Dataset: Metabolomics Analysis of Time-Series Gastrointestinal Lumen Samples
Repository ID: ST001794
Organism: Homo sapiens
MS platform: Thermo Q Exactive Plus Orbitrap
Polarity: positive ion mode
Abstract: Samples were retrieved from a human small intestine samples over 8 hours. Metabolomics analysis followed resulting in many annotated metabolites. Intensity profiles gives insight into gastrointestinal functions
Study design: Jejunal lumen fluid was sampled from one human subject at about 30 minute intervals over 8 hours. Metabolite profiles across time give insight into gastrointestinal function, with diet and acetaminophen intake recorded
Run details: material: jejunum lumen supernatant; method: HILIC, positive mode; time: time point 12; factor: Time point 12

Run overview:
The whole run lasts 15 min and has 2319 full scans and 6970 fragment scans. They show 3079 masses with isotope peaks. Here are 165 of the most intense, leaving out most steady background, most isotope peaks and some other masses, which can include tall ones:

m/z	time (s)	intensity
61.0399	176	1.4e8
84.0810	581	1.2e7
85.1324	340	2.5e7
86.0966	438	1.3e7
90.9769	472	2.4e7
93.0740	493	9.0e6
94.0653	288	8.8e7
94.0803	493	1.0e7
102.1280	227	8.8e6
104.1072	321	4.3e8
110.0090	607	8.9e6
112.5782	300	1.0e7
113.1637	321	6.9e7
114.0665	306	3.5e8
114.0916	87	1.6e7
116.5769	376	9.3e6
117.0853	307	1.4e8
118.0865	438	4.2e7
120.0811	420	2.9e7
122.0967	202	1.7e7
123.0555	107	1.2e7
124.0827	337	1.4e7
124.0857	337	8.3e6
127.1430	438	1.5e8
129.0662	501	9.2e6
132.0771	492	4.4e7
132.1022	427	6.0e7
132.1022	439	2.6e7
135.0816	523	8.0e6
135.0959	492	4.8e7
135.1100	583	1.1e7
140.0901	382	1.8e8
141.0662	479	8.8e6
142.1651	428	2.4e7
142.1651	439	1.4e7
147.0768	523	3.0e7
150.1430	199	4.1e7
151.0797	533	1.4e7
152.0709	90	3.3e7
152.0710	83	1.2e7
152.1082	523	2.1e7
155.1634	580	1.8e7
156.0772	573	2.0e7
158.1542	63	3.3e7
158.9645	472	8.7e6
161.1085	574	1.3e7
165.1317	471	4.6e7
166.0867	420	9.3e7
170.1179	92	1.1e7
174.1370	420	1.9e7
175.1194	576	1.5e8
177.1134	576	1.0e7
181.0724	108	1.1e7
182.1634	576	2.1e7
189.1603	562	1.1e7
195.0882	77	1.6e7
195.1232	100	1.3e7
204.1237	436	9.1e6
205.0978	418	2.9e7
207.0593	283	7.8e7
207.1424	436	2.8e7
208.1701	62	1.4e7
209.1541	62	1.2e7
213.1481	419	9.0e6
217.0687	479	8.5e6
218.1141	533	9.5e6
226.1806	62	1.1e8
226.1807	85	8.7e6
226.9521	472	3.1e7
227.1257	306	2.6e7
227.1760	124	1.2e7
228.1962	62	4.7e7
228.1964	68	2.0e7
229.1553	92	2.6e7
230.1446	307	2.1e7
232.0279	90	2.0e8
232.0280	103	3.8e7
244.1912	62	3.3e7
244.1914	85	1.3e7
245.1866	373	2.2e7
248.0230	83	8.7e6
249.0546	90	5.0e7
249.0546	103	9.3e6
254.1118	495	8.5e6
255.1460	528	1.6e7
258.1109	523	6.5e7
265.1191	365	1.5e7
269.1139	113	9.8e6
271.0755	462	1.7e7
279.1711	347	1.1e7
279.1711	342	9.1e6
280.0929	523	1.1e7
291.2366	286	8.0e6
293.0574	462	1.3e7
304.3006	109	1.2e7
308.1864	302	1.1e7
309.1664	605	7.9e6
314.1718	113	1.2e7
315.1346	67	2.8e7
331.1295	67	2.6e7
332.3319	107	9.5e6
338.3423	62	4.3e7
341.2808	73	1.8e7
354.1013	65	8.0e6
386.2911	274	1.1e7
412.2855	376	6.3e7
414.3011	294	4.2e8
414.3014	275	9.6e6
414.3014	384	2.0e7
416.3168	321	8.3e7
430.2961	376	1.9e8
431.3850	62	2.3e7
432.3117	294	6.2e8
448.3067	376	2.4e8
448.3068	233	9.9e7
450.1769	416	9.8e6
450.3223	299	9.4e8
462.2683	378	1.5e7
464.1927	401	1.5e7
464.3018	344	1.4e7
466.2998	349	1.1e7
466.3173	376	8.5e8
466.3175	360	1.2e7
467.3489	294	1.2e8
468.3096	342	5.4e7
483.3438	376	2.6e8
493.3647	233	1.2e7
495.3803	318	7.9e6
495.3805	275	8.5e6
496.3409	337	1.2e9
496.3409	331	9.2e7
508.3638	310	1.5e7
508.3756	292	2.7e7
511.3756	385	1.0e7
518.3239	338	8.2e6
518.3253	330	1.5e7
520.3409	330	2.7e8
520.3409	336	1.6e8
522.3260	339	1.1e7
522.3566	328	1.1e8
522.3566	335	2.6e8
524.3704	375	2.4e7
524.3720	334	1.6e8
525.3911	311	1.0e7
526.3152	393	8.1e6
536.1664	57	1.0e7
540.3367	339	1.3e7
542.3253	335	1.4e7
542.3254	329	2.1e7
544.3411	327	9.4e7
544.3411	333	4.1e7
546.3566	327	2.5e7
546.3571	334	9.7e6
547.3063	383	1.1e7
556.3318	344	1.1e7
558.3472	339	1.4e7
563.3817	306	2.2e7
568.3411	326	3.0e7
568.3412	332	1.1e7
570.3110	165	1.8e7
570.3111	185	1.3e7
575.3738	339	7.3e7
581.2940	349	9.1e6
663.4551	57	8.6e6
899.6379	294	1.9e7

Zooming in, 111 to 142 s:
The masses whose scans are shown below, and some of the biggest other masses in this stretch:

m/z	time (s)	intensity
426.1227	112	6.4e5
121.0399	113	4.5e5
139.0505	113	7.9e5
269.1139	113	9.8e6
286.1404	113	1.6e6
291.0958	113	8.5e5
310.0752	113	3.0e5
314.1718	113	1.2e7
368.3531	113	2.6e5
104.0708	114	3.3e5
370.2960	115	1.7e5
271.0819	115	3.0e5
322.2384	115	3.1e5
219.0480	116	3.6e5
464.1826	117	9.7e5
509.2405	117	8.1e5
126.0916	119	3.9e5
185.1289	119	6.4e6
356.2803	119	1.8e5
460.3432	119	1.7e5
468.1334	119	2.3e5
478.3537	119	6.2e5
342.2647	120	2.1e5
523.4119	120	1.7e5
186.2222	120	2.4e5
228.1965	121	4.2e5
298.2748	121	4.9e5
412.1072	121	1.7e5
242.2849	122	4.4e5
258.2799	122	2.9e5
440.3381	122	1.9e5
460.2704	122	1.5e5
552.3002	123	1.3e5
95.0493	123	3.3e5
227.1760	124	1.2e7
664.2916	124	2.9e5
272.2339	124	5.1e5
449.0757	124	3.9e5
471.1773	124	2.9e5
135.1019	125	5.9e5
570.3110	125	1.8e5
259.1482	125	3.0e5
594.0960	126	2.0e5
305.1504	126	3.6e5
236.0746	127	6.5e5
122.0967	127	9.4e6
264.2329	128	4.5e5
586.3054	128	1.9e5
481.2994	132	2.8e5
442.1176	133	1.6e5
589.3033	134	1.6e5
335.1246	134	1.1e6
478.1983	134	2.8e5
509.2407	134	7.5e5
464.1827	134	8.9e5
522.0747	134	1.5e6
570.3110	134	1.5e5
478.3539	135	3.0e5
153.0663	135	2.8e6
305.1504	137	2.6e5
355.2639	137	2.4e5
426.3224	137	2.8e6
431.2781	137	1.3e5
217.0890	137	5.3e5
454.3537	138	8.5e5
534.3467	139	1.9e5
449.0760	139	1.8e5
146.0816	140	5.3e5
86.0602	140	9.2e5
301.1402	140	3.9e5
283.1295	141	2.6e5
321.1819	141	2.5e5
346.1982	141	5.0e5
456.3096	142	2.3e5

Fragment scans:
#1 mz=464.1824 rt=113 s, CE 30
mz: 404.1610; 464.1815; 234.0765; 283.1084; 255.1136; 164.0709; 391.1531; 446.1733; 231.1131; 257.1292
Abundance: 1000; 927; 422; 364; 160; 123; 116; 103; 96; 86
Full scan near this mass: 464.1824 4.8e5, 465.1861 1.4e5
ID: Ion C25H26N3O6+, likely [M+H]+ of C25H25N3O6; structure open. Estimated probability 0.98.
Peaks:
- m/z 464.1815 precursor
- m/z 446.1733 C25H24N3O5+ loss of H2O
- m/z 404.1610 C23H22N3O4+ loss of C2H4O2
- m/z 391.1531 C22H21N3O4+•
- m/z 283.1084 C16H15N2O3+ loss of C9H11NO3
- m/z 257.1292 C15H17N2O2+
- m/z 255.1136 C15H15N2O2+
- m/z 234.0765 C12H12NO4+
- m/z 231.1131 C13H15N2O2+
- m/z 164.0709 C9H10NO2+

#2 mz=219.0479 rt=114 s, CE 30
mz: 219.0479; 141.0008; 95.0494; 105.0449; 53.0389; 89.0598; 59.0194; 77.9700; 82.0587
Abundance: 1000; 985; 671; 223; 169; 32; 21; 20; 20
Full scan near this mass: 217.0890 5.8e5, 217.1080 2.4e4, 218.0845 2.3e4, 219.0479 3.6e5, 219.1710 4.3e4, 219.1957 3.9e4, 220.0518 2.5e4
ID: Ion C12H11O2S+, likely [M+H]+ of C12H10O2S; structure open. Estimated probability 1.00.
Peaks:
- m/z 219.0479 precursor
- m/z 141.0008 C6H5O2S+ loss of C6H6
- m/z 95.0494 C6H7O+ loss of C6H4OS
- m/z 53.0389 C4H5+ loss of C8H6O2S
Chance of each structure for C12H10O2S [M+H]+:
- Diphenylsulfone, O=S(=O)(c1ccccc1)c1ccccc1, p=0.45
- other, p=0.55

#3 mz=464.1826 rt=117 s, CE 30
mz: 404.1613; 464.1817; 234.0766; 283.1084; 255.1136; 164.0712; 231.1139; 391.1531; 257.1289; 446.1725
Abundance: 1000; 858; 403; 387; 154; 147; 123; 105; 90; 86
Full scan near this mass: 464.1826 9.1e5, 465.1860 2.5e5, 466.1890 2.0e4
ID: Ion C25H26N3O6+, likely [M+H]+ of C25H25N3O6; structure open. Estimated probability 0.97. Class: Tetrapyrroles and derivatives.
Peaks:
- m/z 464.1817 precursor
- m/z 446.1725 C25H24N3O5+ loss of H2O
- m/z 404.1613 C23H22N3O4+ loss of C2H4O2
- m/z 391.1531 C22H21N3O4+•
- m/z 283.1084 C16H15N2O3+ loss of C9H11NO3
- m/z 257.1289 C15H17N2O2+
- m/z 255.1136 C15H15N2O2+
- m/z 234.0766 C12H12NO4+
- m/z 231.1139 C13H15N2O2+
- m/z 164.0712 C9H10NO2+

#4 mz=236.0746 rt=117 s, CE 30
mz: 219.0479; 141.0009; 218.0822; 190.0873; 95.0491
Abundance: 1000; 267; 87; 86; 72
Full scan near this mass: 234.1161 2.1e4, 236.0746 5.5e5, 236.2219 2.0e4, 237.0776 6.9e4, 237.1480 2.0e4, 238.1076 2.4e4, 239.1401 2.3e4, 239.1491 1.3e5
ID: [M+NH4]+ of C12H10O2S: Diphenylsulfone, O=S(=O)(c1ccccc1)c1ccccc1. Estimated probability 0.95. Class: Benzene and substituted derivatives.
Peaks:
- m/z 219.0479 C12H11O2S+ loss of NH3
- m/z 190.0873 C11H12NO2+ loss of CH2S
- m/z 141.0009 C6H5O2S+ (piece *S(=O)(=O)c1ccccc1)
- m/z 95.0491 C6H7O+ loss of C6H7NOS
Chance of each structure for C12H10O2S [M+NH4]+:
- Diphenylsulfone, O=S(=O)(c1ccccc1)c1ccccc1, p=0.95
- other, p=0.05

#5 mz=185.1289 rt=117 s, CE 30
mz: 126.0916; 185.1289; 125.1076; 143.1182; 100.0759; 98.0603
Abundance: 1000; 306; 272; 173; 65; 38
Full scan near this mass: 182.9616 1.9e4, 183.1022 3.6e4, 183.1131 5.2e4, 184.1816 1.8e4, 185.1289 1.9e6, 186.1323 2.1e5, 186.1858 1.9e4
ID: The ion is C9H17N2O2+. Estimated probability 1.00.
Peaks:
- m/z 185.1289 precursor
- m/z 143.1182 C7H15N2O+ loss of C2H2O
- m/z 126.0916 C7H12NO+ loss of C2H5NO
- m/z 125.1076 C7H13N2+ loss of C2H4O2
- m/z 100.0759 C5H10NO+ loss of C4H7NO

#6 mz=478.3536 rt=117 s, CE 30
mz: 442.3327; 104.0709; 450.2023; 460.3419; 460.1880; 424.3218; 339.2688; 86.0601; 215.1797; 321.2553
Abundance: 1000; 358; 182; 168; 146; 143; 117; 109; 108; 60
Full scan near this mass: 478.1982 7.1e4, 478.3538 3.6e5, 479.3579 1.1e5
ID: Ion C28H48NO5+, likely [M+H]+ of C28H47NO5; structure open. Estimated probability 0.92.
Peaks:
- m/z 442.3327 C28H44NO3+ loss of 2 H2O
- m/z 424.3218 C28H42NO2+ loss of 3 H2O
- m/z 215.1797 C16H23+
- m/z 104.0709 C4H10NO2+
- m/z 86.0601 C4H8NO+

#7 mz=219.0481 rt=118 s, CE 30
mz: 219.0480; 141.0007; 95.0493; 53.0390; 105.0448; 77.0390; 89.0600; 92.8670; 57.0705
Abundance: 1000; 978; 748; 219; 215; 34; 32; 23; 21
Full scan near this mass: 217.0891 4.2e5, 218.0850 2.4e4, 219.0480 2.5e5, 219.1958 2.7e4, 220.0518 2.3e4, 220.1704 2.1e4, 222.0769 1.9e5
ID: Ion C12H11O2S+, likely [M+H]+ of C12H10O2S; structure open. Estimated probability 1.00.
Peaks:
- m/z 219.0480 precursor
- m/z 141.0007 C6H5O2S+ loss of C6H6
- m/z 95.0493 C6H7O+ loss of C6H4OS
- m/z 53.0390 C4H5+ loss of C8H6O2S
Chance of each structure for C12H10O2S [M+H]+:
- Diphenylsulfone, O=S(=O)(c1ccccc1)c1ccccc1, p=0.45
- other, p=0.55

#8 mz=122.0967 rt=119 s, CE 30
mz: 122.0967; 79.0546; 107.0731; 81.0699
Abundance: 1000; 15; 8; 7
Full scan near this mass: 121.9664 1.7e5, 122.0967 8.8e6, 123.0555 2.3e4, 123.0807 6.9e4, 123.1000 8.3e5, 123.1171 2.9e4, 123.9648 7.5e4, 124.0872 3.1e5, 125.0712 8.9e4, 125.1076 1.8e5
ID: The ion is C8H12N+. Estimated probability 1.00.
Peaks:
- m/z 122.0967 precursor
- m/z 107.0731 C7H9N+•
- m/z 81.0699 C6H9+ loss of C2H3N
- m/z 79.0546 C6H7+ loss of C2H5N

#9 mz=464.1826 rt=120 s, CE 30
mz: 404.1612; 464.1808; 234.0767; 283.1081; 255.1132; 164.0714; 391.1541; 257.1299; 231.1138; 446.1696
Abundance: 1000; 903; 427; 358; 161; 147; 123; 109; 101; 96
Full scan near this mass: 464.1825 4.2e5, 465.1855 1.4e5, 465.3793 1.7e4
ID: Ion C25H26N3O6+, likely [M+H]+ of C25H25N3O6; structure open. Estimated probability 0.98.
Peaks:
- m/z 464.1808 precursor
- m/z 404.1612 C23H22N3O4+ loss of C2H4O2
- m/z 391.1541 C24H23O5+ loss of CH3N3O
- m/z 283.1081 C16H15N2O3+ loss of C9H11NO3
- m/z 257.1299 C15H17N2O2+
- m/z 255.1132 C15H15N2O2+
- m/z 234.0767 C12H12NO4+
- m/z 231.1138 C13H15N2O2+
- m/z 164.0714 C9H10NO2+

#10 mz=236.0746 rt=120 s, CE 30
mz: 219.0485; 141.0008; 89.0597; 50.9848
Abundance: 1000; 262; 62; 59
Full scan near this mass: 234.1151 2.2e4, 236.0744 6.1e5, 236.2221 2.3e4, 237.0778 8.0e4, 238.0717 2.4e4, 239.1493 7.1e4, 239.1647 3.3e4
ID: The ion is C12H14NO2S+. Estimated probability 0.96.
Peaks:
- m/z 219.0485 C12H11O2S+ loss of NH3
- m/z 141.0008 C6H5O2S+ loss of C6H9N

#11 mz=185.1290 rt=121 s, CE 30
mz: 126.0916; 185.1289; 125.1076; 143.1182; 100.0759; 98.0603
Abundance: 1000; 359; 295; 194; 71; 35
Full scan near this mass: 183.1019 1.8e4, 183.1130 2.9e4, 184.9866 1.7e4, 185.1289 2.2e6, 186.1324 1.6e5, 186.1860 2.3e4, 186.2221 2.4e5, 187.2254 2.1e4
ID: The ion is C9H17N2O2+. Estimated probability 1.00.
Peaks:
- m/z 185.1289 precursor
- m/z 143.1182 C7H15N2O+ loss of C2H2O
- m/z 126.0916 C7H12NO+ loss of C2H5NO
- m/z 125.1076 C7H13N2+ loss of C2H4O2
- m/z 100.0759 C5H10NO+ loss of C4H7NO

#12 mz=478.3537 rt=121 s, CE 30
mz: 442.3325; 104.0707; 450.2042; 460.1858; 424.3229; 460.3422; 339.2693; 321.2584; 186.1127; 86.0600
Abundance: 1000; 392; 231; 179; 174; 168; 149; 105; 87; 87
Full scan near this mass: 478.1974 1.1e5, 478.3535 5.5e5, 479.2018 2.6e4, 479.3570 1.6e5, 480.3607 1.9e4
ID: Ion C28H48NO5+, likely [M+H]+ of C28H47NO5; structure open. Estimated probability 0.92.
Peaks:
- m/z 460.3422 C28H46NO4+ loss of H2O
- m/z 442.3325 C28H44NO3+ loss of 2 H2O
- m/z 424.3229 C28H42NO2+ loss of 3 H2O
- m/z 186.1127 C9H16NO3+
- m/z 104.0707 C4H10NO2+
- m/z 86.0600 C4H8NO+

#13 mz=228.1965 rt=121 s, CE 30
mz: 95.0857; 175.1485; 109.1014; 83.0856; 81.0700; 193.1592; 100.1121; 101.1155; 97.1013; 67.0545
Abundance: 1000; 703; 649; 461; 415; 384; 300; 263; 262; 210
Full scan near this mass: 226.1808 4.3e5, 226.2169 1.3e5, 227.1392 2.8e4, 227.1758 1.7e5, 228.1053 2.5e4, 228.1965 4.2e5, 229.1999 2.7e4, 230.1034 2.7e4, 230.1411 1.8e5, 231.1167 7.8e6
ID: The ion is C13H26NO2+. Estimated probability 1.00.
Peaks:
- m/z 193.1592 C13H21O+ loss of H2O + NH3
- m/z 175.1485 C13H19+ loss of 2 H2O + NH3
- m/z 109.1014 C8H13+ loss of C5H13NO2
- m/z 100.1121 C6H14N+ loss of C7H12O2
- m/z 97.1013 C7H13+ loss of C6H13NO2
- m/z 95.0857 C7H11+ loss of C6H15NO2
- m/z 83.0856 C6H11+ loss of C7H15NO2
- m/z 81.0700 C6H9+ loss of C7H17NO2
- m/z 67.0545 C5H7+ loss of C8H19NO2

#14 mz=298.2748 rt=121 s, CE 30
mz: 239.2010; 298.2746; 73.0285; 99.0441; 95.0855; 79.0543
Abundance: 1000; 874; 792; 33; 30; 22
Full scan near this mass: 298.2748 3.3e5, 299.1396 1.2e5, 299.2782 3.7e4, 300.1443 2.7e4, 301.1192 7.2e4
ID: Ion C18H36NO2+, likely [M]+ of C18H36NO2; structure open. Estimated probability 0.92.
Peaks:
- m/z 298.2746 precursor
- m/z 239.2010 C15H27O2+ loss of C3H9N
- m/z 73.0285 C3H5O2+

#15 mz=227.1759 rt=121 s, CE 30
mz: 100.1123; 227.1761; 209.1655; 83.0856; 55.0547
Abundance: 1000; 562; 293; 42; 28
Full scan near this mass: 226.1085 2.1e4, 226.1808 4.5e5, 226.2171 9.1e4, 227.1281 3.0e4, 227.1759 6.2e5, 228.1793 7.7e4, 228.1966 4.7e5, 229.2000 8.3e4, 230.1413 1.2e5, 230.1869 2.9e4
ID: The ion is C12H23N2O2+. Estimated probability 1.00.
Peaks:
- m/z 227.1761 precursor
- m/z 209.1655 C12H21N2O+ loss of H2O
- m/z 100.1123 C6H14N+ loss of C6H9NO2
- m/z 83.0856 C6H11+ loss of C6H12N2O2

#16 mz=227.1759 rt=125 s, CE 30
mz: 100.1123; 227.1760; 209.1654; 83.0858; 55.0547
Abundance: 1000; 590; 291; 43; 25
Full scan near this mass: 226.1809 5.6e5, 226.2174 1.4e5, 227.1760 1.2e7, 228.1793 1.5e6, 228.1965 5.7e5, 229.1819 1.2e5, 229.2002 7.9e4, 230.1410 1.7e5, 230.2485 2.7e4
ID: The ion is C12H23N2O2+. Estimated probability 1.00.
Peaks:
- m/z 227.1760 precursor
- m/z 209.1654 C12H21N2O+ loss of H2O
- m/z 100.1123 C6H14N+ loss of C6H9NO2
- m/z 83.0858 C6H11+ loss of C6H12N2O2

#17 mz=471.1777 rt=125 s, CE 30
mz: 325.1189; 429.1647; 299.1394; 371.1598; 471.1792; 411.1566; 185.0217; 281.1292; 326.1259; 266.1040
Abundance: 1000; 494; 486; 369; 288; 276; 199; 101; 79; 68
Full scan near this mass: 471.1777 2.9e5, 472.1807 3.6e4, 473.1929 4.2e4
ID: Precursor loses C2H4O2 to 411.1566, C6H10O4 to 325.1189. No formula scored well. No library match.

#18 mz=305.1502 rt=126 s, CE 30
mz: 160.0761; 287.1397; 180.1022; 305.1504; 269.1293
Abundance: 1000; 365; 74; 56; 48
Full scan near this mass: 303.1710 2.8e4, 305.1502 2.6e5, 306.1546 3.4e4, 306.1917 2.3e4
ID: Ion C16H21N2O4+, likely [M+H]+ of C16H20N2O4; structure open. Estimated probability 0.99. Class: Indoles and derivatives.
Peaks:
- m/z 305.1504 precursor
- m/z 287.1397 C16H19N2O3+ loss of H2O
- m/z 269.1293 C16H17N2O2+ loss of 2 H2O
- m/z 180.1022 C10H14NO2+ loss of C6H7NO2
- m/z 160.0761 C10H10NO+ loss of C6H11NO3
Chance of each structure for C16H20N2O4 [M+H]+:
- O=C(O)CCCCC(=O)NCCc1c[nH]c2ccc(O)cc12 (in silico), p=0.20
- other, p=0.80

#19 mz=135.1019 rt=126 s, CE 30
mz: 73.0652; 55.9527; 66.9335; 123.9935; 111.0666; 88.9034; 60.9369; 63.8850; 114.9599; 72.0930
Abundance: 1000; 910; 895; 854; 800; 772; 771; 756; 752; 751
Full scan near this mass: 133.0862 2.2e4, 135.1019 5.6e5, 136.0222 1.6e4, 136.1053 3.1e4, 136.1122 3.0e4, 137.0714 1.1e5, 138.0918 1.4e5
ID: The ion is C6H15O3+. Much of the strong signal is not assigned to this ion.

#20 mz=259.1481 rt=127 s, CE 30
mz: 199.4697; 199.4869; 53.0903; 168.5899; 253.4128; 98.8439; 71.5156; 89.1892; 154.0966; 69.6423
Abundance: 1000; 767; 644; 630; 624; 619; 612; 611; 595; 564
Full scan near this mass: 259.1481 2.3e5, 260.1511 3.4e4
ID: Ion formula probably C12H23N2O2S+. A better scan would help confirm this. Much of the strong signal is not assigned to this ion.

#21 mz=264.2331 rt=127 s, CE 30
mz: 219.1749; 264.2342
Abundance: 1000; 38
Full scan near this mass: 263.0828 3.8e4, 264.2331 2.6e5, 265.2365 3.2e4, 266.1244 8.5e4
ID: Ion formula probably C17H30NO+. Estimated probability 0.81.
Peaks:
- m/z 264.2342 precursor
- m/z 219.1749 C15H23O+ loss of C2H7N

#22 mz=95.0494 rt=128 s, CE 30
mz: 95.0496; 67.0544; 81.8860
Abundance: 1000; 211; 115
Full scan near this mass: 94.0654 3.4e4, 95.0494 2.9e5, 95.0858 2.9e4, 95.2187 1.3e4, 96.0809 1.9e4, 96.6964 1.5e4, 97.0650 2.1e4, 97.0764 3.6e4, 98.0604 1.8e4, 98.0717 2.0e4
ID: The ion is C6H7O+. A better scan would help confirm this. Estimated probability 0.95.
Peaks:
- m/z 95.0496 precursor
- m/z 67.0544 C5H7+ loss of CO

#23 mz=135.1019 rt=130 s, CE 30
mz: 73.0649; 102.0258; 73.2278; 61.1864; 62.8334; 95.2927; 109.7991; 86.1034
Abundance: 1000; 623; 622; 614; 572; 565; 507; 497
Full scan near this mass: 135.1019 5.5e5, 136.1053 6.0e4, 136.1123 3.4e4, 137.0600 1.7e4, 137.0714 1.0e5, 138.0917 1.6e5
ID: Ion C6H15O3+, likely [M+H]+ of C6H14O3; structure open. Much of the strong signal is not assigned to this ion.

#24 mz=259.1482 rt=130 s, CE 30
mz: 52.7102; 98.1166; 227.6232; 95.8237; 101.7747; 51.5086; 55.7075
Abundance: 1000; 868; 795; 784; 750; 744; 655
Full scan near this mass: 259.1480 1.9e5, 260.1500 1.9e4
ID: Ion formula probably C12H23N2O2S+. A better scan would help confirm this. Much of the strong signal is not assigned to this ion.

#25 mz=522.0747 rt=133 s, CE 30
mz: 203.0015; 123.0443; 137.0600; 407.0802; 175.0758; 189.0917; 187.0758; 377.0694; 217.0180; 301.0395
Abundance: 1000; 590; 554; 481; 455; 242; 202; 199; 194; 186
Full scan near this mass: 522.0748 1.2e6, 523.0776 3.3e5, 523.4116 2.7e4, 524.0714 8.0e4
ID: Ion C19H24NO12S2+, likely [M+NH4]+ of C19H20O12S2; structure open. Estimated probability 0.98.
Peaks:
- m/z 377.0694 C18H17O7S+
- m/z 217.0180 C8H9O5S+
- m/z 203.0015 C7H7O5S+
- m/z 189.0917 C12H13O2+
- m/z 187.0758 C12H11O2+
- m/z 175.0758 C11H11O2+
- m/z 137.0600 C8H9O2+
- m/z 123.0443 C7H7O2+
Chance of each structure for C19H20O12S2 [M+NH4]+:
- COc1cc(C2OCC3C(c4ccc(OS(=O)(=O)O)c(O)c4)OCC23)ccc1OS(=O)(=O)O (in silico), p=0.09
- COc1cc(C2OCC3C(c4ccc(O)c(OS(=O)(=O)O)c4)OCC23)ccc1OS(=O)(=O)O (in silico), p=0.06
- other, p=0.85

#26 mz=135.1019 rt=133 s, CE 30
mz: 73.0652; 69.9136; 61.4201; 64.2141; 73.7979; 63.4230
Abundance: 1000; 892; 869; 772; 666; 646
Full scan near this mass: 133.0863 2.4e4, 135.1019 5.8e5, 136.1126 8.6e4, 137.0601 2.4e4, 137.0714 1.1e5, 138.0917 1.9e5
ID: The ion is C6H15O3+. A better scan would help confirm this. Much of the strong signal is not assigned to this ion.

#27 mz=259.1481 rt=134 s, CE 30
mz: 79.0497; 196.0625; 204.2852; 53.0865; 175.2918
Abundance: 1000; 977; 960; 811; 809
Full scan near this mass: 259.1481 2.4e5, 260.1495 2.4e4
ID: Ion formula probably C12H23N2O2S+. A better scan would help confirm this. Much of the strong signal is not assigned to this ion.

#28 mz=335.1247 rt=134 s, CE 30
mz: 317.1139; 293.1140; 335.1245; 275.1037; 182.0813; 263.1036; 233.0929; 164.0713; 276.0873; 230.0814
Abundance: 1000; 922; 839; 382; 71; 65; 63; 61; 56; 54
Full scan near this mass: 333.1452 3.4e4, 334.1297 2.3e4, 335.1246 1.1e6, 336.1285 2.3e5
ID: The ion is C16H19N2O6+. Estimated probability 0.99.
Peaks:
- m/z 335.1245 precursor
- m/z 317.1139 C16H17N2O5+ loss of H2O
- m/z 293.1140 C14H17N2O5+ loss of C2H2O
- m/z 276.0873 C14H14NO5+ loss of C2H5NO
- m/z 275.1037 C14H15N2O4+ loss of C2H4O2
- m/z 263.1036 C13H15N2O4+ loss of C3H4O2
- m/z 233.0929 C12H13N2O3+ loss of C4H6O3
- m/z 230.0814 C13H12NO3+ loss of C3H7NO3
- m/z 182.0813 C9H12NO3+ loss of C7H7NO3
- m/z 164.0713 C9H10NO2+ loss of C7H9NO4

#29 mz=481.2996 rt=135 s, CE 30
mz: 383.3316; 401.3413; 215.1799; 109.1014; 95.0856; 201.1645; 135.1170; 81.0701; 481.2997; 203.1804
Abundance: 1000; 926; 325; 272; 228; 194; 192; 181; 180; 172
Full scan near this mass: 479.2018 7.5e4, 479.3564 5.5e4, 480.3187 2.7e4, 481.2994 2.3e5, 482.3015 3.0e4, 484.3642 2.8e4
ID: Ion formula probably C27H45O5S+. Estimated probability 0.67.
Peaks:
- m/z 481.2997 precursor
- m/z 401.3413 C27H45O2+ loss of SO3
- m/z 383.3316 C27H43O+ loss of H2O4S
- m/z 215.1799 C16H23+
- m/z 203.1804 C15H23+
- m/z 201.1645 C15H21+
- m/z 135.1170 C10H15+
- m/z 109.1014 C8H13+
- m/z 95.0856 C7H11+
- m/z 81.0701 C6H9+

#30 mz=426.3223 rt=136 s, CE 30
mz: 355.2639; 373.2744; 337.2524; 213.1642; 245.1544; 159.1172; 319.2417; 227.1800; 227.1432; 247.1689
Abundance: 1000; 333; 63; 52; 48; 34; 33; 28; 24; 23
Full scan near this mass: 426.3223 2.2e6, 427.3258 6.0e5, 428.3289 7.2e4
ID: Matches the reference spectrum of cholic acid. Formula C24H40O5, ion [M+NH4]+, structure CC(CCC(=O)O)C1CCC2C3C(O)CC4CC(O)CCC4(C)C3CC(O)C12C.
Peaks:
- m/z 373.2744 C24H37O3+ loss of 2 H2O + NH3
- m/z 355.2639 C24H35O2+
- m/z 337.2524 C24H33O+
- m/z 227.1800 C17H23+
- m/z 227.1432 C16H19O+
- m/z 213.1642 C16H21+
- m/z 159.1172 C12H15+

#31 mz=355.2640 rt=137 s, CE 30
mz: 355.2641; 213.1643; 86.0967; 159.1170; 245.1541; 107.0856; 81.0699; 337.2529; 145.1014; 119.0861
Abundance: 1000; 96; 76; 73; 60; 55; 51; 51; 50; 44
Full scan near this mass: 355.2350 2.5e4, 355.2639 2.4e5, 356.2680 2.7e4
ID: Comes out with scan 30, whose fragments include this mass, so it may be a piece broken off in the ion source. Going by this scan only: Precursor loses H2O to 337.2529. Small ions: 159.1170 C12H15+, 145.1014 C11H13+, 119.0861 C9H11+, 107.0856 C8H11+, 86.0967 C5H12N+, 81.0699 C6H9+. Commonly read as 86.0967 (leucine or isoleucine immonium), though other structures fit. No formula scored well. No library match.

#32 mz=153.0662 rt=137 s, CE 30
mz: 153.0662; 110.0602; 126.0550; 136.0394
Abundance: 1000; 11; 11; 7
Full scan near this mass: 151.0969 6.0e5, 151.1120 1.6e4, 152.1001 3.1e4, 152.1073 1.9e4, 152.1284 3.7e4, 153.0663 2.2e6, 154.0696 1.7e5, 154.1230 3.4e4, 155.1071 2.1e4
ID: Ion C7H9N2O2+, likely [M+H]+ of C7H8N2O2; structure open. Estimated probability 0.92.
Peaks:
- m/z 153.0662 precursor
- m/z 136.0394 C7H6NO2+ loss of NH3
- m/z 126.0550 C6H8NO2+ loss of HCN
- m/z 110.0602 C6H8NO+ loss of HNCO
Chance of each structure:
- N1-Methyl-2-pyridone-5-carboxamide, Cn1cc(C(N)=O)ccc1=O as [M+H]+, p=0.48
- 5-hydroxy-1-methylpyridin-1-ium-3-carboxamide, C[n+]1cc(O)cc(C(N)=O)c1 as [M]+, p=0.05
- other, p=0.47

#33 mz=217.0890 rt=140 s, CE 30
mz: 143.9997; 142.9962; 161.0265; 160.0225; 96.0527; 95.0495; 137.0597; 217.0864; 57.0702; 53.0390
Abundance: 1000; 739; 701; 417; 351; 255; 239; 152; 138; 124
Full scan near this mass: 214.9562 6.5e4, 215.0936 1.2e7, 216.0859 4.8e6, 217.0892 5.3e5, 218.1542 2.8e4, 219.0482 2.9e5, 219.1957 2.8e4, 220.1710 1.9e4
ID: Likely magnesium adduct ion: MgC4H16N3O4Na+. Estimated probability 0.55.

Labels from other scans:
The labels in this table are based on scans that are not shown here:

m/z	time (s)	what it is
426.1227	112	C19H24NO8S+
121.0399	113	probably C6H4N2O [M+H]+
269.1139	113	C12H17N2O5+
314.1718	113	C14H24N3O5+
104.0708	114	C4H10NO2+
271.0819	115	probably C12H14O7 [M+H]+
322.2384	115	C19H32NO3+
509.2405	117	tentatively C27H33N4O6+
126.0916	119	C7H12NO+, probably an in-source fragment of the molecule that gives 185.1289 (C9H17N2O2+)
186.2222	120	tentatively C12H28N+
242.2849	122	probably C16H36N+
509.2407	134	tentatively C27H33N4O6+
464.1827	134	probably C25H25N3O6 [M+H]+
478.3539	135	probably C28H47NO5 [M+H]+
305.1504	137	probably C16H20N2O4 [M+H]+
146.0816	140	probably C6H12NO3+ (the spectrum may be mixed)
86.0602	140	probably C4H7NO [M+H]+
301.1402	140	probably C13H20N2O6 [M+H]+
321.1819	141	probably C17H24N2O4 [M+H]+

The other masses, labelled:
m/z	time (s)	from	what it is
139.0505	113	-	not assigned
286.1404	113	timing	probably [M+NH4]+ of the molecule that gives 269.1139 (C12H16N2O5)
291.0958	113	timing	probably [M+Na]+ of the molecule that gives 269.1139 (C12H16N2O5)
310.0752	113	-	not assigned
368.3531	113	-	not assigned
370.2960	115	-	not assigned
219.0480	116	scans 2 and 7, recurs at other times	probably C12H10O2S [M+H]+ (perhaps background, or a peak's tail)
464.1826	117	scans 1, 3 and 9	probably C25H25N3O6 [M+H]+
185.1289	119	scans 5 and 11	C9H17N2O2+
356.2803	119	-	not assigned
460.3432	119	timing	probably [M+H-H2O]+ of the molecule that gives 478.3537 (C28H47NO5)
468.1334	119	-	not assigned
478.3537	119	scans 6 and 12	probably C28H47NO5 [M+H]+
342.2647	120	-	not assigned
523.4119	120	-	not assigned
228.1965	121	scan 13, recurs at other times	C13H26NO2+ (perhaps background, or a peak's tail)
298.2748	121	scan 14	probably C18H36NO2 [M]+
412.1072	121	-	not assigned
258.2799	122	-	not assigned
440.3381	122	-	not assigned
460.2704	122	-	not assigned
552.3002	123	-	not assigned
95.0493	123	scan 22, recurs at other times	probably C6H7O+ (perhaps background, or a peak's tail)
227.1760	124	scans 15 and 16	C12H23N2O2+
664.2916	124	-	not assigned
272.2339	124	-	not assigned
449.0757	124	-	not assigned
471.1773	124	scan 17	not assigned
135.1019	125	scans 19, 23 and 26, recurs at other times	probably C6H14O3 [M+H]+ (the spectrum may be mixed) (perhaps background, or a peak's tail)
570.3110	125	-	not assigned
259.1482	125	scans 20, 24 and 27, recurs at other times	tentatively C12H23N2O2S+ (the spectrum may be mixed) (perhaps background, or a peak's tail)
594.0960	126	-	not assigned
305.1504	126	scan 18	probably C16H20N2O4 [M+H]+
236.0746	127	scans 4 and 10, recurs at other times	Diphenylsulfone, C12H10O2S [M+NH4]+, usually a lab contaminant (perhaps background, or a peak's tail)
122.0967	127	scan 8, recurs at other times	C8H12N+ (perhaps background, or a peak's tail)
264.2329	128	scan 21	tentatively C17H30NO+
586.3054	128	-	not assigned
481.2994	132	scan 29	tentatively C27H45O5S+
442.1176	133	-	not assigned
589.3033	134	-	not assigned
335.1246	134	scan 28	C16H19N2O6+
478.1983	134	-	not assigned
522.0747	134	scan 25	probably C19H20O12S2 [M+NH4]+
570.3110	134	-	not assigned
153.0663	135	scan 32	probably C7H8N2O2 [M+H]+
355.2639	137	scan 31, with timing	probably an in-source fragment of the molecule that gives 426.3224 (putatively cholic acid)
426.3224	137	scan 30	putatively cholic acid, C24H40O5 [M+NH4]+
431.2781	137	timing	probably [M+Na]+ of the molecule that gives 426.3224 (putatively cholic acid)
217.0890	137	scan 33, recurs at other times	probably a magnesium adduct ion (perhaps background, or a peak's tail)
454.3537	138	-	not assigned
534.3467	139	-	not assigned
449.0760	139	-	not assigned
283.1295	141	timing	probably [M+H-H2O]+ of the molecule that gives 301.1402 (C13H20N2O6)
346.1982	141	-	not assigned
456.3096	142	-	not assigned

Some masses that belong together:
- At 113 s, 3 masses probably come from one molecule, C12H16N2O5: 269.1139 [M+H]+, 291.0958 [M+Na]+ and 286.1404 [M+NH4]+.
- At 119 s, 2 masses probably come from one molecule, C28H47NO5: 478.3537 [M+H]+ and 460.3432 [M+H-H2O]+.
- At 137 s, 3 masses probably come from one molecule, putatively cholic acid (C24H40O5): 426.3224 [M+NH4]+, 431.2781 [M+Na]+ and 355.2639 fragment.
- At 140 s, 2 masses probably come from one molecule, C13H20N2O6: 301.1402 [M+H]+ and 283.1295 [M+H-H2O]+.